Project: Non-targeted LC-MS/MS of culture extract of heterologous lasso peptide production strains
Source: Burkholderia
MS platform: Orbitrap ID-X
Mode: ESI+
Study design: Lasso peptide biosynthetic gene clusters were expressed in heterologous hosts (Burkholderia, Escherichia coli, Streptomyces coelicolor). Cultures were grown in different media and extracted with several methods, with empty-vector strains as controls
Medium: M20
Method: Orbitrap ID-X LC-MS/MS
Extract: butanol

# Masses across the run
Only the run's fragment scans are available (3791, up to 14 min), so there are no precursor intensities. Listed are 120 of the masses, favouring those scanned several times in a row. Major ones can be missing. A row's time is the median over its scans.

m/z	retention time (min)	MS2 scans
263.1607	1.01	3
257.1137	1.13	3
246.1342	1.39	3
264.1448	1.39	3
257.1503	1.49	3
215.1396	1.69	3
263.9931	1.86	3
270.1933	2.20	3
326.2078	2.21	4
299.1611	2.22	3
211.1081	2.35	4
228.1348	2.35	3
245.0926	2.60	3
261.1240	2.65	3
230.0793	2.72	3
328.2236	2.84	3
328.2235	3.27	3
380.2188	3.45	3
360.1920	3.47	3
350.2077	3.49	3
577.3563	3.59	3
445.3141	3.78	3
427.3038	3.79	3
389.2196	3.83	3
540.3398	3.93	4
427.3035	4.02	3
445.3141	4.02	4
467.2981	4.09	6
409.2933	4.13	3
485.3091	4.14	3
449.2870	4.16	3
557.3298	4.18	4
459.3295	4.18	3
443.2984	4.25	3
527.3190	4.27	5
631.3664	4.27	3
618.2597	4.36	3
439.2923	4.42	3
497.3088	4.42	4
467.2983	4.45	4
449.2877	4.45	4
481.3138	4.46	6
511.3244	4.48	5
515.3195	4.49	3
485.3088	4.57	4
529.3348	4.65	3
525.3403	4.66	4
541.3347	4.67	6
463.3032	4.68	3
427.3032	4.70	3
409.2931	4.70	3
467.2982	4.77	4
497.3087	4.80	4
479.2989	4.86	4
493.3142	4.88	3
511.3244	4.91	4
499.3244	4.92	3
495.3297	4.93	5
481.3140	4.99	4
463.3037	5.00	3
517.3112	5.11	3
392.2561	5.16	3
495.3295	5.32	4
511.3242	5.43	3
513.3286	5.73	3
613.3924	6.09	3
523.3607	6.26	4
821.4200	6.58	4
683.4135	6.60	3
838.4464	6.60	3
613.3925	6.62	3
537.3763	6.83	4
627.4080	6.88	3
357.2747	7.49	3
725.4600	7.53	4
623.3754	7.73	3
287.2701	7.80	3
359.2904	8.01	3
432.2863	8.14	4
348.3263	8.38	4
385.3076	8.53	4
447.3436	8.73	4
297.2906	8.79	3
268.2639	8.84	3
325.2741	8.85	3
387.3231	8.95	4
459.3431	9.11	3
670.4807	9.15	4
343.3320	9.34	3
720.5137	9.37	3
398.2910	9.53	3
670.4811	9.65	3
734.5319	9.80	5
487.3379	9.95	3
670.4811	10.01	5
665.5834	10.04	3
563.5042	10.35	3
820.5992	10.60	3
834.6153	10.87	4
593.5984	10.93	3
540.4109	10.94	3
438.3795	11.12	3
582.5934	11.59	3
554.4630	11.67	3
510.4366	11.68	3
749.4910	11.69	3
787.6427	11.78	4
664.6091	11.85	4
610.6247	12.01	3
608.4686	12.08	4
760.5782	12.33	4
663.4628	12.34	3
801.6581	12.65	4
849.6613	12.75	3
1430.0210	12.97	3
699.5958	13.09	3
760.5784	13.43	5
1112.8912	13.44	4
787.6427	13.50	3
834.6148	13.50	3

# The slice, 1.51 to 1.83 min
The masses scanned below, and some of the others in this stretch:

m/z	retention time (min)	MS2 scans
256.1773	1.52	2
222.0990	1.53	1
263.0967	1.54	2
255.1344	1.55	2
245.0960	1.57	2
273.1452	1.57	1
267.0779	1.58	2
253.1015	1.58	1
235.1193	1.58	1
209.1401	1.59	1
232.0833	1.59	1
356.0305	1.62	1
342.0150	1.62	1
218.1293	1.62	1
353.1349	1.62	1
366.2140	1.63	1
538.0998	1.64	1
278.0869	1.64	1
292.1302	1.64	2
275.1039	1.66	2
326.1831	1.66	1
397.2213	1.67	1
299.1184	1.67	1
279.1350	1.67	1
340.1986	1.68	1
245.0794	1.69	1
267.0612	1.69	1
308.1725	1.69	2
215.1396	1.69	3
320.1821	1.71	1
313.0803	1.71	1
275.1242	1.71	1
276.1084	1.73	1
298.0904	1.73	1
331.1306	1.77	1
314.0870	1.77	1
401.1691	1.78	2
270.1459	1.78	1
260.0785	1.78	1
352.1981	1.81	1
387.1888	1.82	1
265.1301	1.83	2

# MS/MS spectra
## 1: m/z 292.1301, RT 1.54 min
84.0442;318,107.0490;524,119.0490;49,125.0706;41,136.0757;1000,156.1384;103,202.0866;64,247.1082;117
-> Ion formula C14H18N3O4+; adduct and structure open. Estimated probability 1.00.
Chance of each structure for C14H17N3O4 [M+H]+: NC(=O)CCC1NC(=O)C(Cc2ccc(O)cc2)NC1=O (in silico) 0.12 | something else 0.88
Annotated peaks: 84.0442: C4H6NO+ | 107.0490: C7H7O+ | 119.0490: C8H7O+ | 125.0706: C6H9N2O+ | 136.0757: C8H10NO+ | 202.0866: C12H12NO2+ (C2H6N2O2 lost) | 247.1082: C13H15N2O3+ (CH3NO lost)

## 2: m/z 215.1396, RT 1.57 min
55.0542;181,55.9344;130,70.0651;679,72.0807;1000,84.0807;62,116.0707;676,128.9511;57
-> Formula C10H18N2O3, ion [M+H]+. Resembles Valylproline (CC(C)C(N)C(=O)N1CCCC1C(=O)O) but not peak for peak; possibly an isomer.
Annotated peaks: 55.0542: C4H7+ | 70.0651: C4H8N+ | 72.0807: C4H10N+ | 84.0807: C5H10N+ | 116.0707: C5H10NO2+ (C5H9NO lost)

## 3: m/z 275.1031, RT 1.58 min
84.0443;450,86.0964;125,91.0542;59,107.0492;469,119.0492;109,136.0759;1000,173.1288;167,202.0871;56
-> Ion formula probably C14H15N2O4+. Estimated probability 0.81.
Annotated peaks: 84.0443: C4H6NO+ | 91.0542: C7H7+ | 107.0492: C7H7O+ | 119.0492: C8H7O+ | 136.0759: C8H10NO+ | 202.0871: C12H12NO2+ (C2H3NO2 lost)

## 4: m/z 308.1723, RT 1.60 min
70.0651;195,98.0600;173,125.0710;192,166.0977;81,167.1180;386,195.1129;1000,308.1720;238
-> Ion C14H22N5O3+, likely [M+H]+ of C14H21N5O3; structure open. Estimated probability 0.77.
Annotated peaks: 70.0651: C4H8N+ | 98.0600: C5H8NO+ | 125.0710: C6H9N2O+ | 166.0977: C8H12N3O+ | 167.1180: C9H15N2O+ | 195.1129: C10H15N2O2+ | 308.1720: C14H22N5O3+ precursor

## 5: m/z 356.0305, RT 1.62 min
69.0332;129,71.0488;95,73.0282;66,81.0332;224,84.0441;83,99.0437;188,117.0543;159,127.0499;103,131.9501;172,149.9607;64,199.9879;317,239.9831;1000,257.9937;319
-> Tentative formulas, best first: C11H10N5O7S+ 0.36. By mass alone: 127.0499 C5H7N2O2+, 117.0543 C5H9O3+, 84.0441 C4H6NO+, 73.0282 C3H5O2+.

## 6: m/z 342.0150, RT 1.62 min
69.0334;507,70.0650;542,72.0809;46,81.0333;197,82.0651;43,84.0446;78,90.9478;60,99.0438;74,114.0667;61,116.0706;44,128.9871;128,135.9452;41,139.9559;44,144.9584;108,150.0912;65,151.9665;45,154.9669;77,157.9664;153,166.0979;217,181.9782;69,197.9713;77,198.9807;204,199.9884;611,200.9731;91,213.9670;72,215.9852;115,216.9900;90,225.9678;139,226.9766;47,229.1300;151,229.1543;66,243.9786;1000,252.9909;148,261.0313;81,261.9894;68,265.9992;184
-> By mass alone: 84.0446 C4H6NO+, 81.0333 C5H5O+, 70.0650 C4H8N+, 69.0334 C4H5O+. Often a marker: 70.0650 (proline immonium); isomers are possible.

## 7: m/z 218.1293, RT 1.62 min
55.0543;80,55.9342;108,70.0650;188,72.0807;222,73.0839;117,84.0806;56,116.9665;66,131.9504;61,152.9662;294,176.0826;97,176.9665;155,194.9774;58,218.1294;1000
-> Losses from the precursor: C3H6 to 176.0826. By mass alone: 84.0806 C5H10N+, 72.0807 C4H10N+, 70.0650 C4H8N+, 55.0543 C4H7+. Often a marker: 84.0806 (lysine or pipecolate immonium), 70.0650 (proline immonium); isomers are possible.

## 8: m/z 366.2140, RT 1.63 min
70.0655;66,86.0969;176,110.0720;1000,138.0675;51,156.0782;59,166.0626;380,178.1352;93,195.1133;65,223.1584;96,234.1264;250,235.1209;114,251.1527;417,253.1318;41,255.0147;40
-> Tentatively CC(C)CC(N)C(=O)NC(Cc1cnc[nH]1)C(=O)N1CCCC1C(=O)O or a related isomer (C17H27N5O4, [M+H]+). Estimated probability 0.52.
Chance of each structure for C17H27N5O4 [M+H]+: CC(C)CC(N)C(=O)NC(Cc1cnc[nH]1)C(=O)N1CCCC1C(=O)O 0.36 | CCC(C)C(N)C(=O)NC(Cc1cnc[nH]1)C(=O)N1CCCC1C(=O)O 0.17 | something else 0.47
Annotated peaks: 70.0655: C4H8N+ | 86.0969: C5H12N+ | 110.0720: C5H8N3+ | 166.0626: C9H10O3+• | 195.1133: C10H15N2O2+ | 235.1209: C13H17NO3+• | 251.1527: C14H21NO3+•

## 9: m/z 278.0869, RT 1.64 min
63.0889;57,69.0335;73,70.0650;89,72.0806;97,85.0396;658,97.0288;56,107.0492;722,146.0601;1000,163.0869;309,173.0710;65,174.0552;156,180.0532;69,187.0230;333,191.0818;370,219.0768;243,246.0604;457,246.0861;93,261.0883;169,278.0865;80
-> Losses from the precursor: CH4O to 246.0604, C3H9NO2 to 187.0230. By mass alone: 97.0288 C5H5O2+, 85.0396 C3H5N2O+, 72.0806 C4H10N+, 70.0650 C4H8N+, 69.0335 C4H5O+.

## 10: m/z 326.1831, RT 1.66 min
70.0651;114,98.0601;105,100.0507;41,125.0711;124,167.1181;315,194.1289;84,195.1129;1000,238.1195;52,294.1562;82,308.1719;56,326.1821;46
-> Ion C14H24N5O4+, likely [M+H]+ of C14H23N5O4; structure open. Estimated probability 0.87.
Annotated peaks: 70.0651: C4H8N+ | 98.0601: C5H8NO+ | 100.0507: C3H6N3O+ | 125.0711: C6H9N2O+ | 167.1181: C9H15N2O+ | 194.1289: C10H16N3O+ | 195.1129: C10H15N2O2+ | 238.1195: C11H16N3O3+ (C3H8N2O lost) | 294.1562: C13H20N5O3+ (CH4O lost) | 308.1719: C14H22N5O3+ (H2O lost) | 326.1821: C14H24N5O4+ precursor

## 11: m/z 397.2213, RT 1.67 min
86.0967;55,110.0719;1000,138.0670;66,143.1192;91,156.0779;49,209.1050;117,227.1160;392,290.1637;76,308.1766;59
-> Ion C17H29N6O5+, likely [M+H]+ of C17H28N6O5; structure open. Estimated probability 1.00. Class: Polypeptides.
Chance of each structure for C17H28N6O5 [M+H]+: CC(C)CC(NC(=O)CN)C(=O)NC(Cc1cnc[nH]1)C(=O)NC(C)C(=O)O (in silico) 0.12 | CCC(C)C(NC(=O)CN)C(=O)NC(Cc1cnc[nH]1)C(=O)NC(C)C(=O)O (in silico) 0.10 | something else 0.78
Annotated peaks: 86.0967: C5H12N+ | 110.0719: C5H8N3+ | 138.0670: C6H8N3O+ | 209.1050: C11H15NO3+• | 227.1160: C11H17NO4+•

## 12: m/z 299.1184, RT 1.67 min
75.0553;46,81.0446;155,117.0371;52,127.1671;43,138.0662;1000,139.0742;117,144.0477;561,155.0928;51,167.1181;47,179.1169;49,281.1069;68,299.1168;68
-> Tentative formulas, best first: C12H19N4O3S+ 0.44. By mass alone: 155.0928 C6H11N4O+, 138.0662 C6H8N3O+, 81.0446 C4H5N2+.

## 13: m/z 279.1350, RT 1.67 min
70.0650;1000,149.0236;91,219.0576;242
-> Ion C14H19N2O4+, likely [M+H]+ of C14H18N2O4; structure open. Estimated probability 0.98.
Chance of each structure for C14H18N2O4 [M+H]+: prolyltyrosine, O=C(O)C(Cc1ccc(O)cc1)NC(=O)C1CCCN1 0.49 | O=CN(C1CCCN1)C(Cc1ccc(O)cc1)C(=O)O 0.03 | something else 0.48
Annotated peaks: 70.0650: C4H8N+ | 149.0236: C8H5O3+

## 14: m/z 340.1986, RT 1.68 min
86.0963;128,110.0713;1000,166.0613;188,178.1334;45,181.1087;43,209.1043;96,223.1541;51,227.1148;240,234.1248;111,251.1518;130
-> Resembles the [M+H]+ spectrum of Histidinyl-Isoleucine (CCC(C)C(NC(=O)C(N)Cc1c[nH]cn1)C(=O)O, m/z 269.1608); the precursor differs by +C3H5NO. (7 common, 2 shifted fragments) So [M+H]+ of C15H25N5O4. Probably an alanine-size residue added; the site is not known. The formula is firmer than the structure.
Annotated peaks: 86.0963: C5H12N+ | 110.0713: C5H8N3+ | 166.0613: C7H8N3O2+ | 178.1334: C10H16N3+ | 181.1087: C8H13N4O+

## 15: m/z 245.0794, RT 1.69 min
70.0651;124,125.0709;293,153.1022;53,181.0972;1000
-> By mass alone: 153.1022 C8H13N2O+, 125.0709 C6H9N2O+, 70.0651 C4H8N+.

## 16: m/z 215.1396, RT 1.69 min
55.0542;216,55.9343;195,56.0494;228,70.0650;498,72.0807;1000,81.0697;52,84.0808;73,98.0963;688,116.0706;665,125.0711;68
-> Ion C10H19N2O3+, likely [M+H]+ of C10H18N2O3; structure open. Estimated probability 0.84.
Annotated peaks: 55.0542: C4H7+ | 56.0494: C3H6N+ | 70.0650: C4H8N+ | 72.0807: C4H10N+ | 81.0697: C6H9+ | 84.0808: C5H10N+ | 98.0963: C6H12N+ | 116.0706: C5H10NO2+ (C5H9NO lost) | 125.0711: C6H9N2O+ (C4H10O2 lost)

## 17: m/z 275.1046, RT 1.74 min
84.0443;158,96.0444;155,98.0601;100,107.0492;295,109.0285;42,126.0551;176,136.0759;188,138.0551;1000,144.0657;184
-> Ion formula probably C14H15N2O4+. A better scan would help confirm this. Estimated probability 0.71.
Annotated peaks: 84.0443: C4H6NO+ | 96.0444: C5H6NO+ | 98.0601: C5H8NO+ | 107.0492: C7H7O+ | 109.0285: C6H5O2+ | 126.0551: C6H8NO2+ | 136.0759: C8H10NO+ | 138.0551: C7H8NO2+ | 144.0657: C6H10NO3+

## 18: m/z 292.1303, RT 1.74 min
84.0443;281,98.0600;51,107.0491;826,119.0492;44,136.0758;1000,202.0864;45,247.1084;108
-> Ion formula C14H18N3O4+; adduct and structure open. Estimated probability 1.00.
Chance of each structure for C14H17N3O4 [M+H]+: NC(=O)CCC1NC(=O)C(Cc2ccc(O)cc2)NC1=O (in silico) 0.12 | something else 0.88
Annotated peaks: 84.0443: C4H6NO+ | 98.0600: C5H8NO+ | 107.0491: C7H7O+ | 119.0492: C8H7O+ | 136.0758: C8H10NO+ | 202.0864: C12H12NO2+ (C2H6N2O2 lost) | 247.1084: C13H15N2O3+ (CH3NO lost)

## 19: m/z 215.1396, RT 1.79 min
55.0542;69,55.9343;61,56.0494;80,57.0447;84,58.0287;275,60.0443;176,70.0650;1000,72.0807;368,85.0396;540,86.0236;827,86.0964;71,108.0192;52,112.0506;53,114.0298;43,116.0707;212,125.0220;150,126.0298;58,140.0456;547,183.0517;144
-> Ion C10H19N2O3+, likely [M+H]+ of C10H18N2O3; structure open. Estimated probability 0.78. Class: Carboxylic acids and derivatives.
Annotated peaks: 55.0542: C4H7+ | 56.0494: C3H6N+ | 57.0447: C2H5N2+ | 58.0287: C2H4NO+ | 60.0443: C2H6NO+ | 70.0650: C4H8N+ | 72.0807: C4H10N+ | 85.0396: C3H5N2O+ | 86.0236: C3H4NO2+ | 86.0964: C5H12N+ | 116.0707: C5H10NO2+ (C5H9NO lost)

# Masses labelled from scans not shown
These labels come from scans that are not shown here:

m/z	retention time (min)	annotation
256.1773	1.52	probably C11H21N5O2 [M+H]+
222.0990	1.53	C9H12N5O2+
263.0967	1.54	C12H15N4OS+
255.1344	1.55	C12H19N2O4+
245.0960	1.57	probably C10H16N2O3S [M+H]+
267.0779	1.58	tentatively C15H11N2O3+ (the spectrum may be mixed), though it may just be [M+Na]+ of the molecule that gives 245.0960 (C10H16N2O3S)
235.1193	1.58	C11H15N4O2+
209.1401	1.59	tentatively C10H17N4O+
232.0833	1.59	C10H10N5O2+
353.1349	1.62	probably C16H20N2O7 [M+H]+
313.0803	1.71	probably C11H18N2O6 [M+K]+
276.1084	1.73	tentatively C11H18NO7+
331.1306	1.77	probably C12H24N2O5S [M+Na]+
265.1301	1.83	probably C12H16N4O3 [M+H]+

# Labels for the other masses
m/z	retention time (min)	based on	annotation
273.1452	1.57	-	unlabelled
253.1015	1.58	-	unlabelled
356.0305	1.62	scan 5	unlabelled
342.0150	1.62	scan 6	unlabelled
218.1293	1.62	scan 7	unlabelled
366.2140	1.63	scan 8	tentatively CC(C)CC(N)C(=O)NC(Cc1cnc[nH]1)C(=O)N1CCCC1C(=O)O or an isomer, C17H27N5O4 [M+H]+
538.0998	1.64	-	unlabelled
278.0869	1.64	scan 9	unlabelled
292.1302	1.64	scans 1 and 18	C14H18N3O4+
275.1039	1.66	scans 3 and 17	tentatively C14H15N2O4+
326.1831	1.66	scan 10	probably C14H23N5O4 [M+H]+
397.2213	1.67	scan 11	probably C17H28N6O5 [M+H]+
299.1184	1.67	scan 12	unlabelled
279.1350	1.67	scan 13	probably C14H18N2O4 [M+H]+
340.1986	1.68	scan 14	probably C15H25N5O4 [M+H]+
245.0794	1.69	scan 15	unlabelled
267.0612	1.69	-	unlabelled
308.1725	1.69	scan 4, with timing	probably [M+H-H2O]+ of the molecule that gives 326.1831 (C14H23N5O4)
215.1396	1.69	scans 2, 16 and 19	tentatively Valylproline or an isomer, C10H18N2O3 [M+H]+
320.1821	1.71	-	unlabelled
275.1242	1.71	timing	probably [M+H]+ of the molecule that gives 313.0803 (C11H18N2O6)
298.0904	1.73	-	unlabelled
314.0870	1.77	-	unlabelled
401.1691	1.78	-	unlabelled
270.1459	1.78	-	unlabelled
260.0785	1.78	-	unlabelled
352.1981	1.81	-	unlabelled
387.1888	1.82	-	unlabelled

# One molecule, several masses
- At 1.66 min, 2 masses probably come from one molecule, C14H23N5O4: 326.1831 [M+H]+ and 308.1725 [M+H-H2O]+.
- At 1.71 min, 2 masses probably come from one molecule, C11H18N2O6: 313.0803 [M+K]+ and 275.1242 [M+H]+.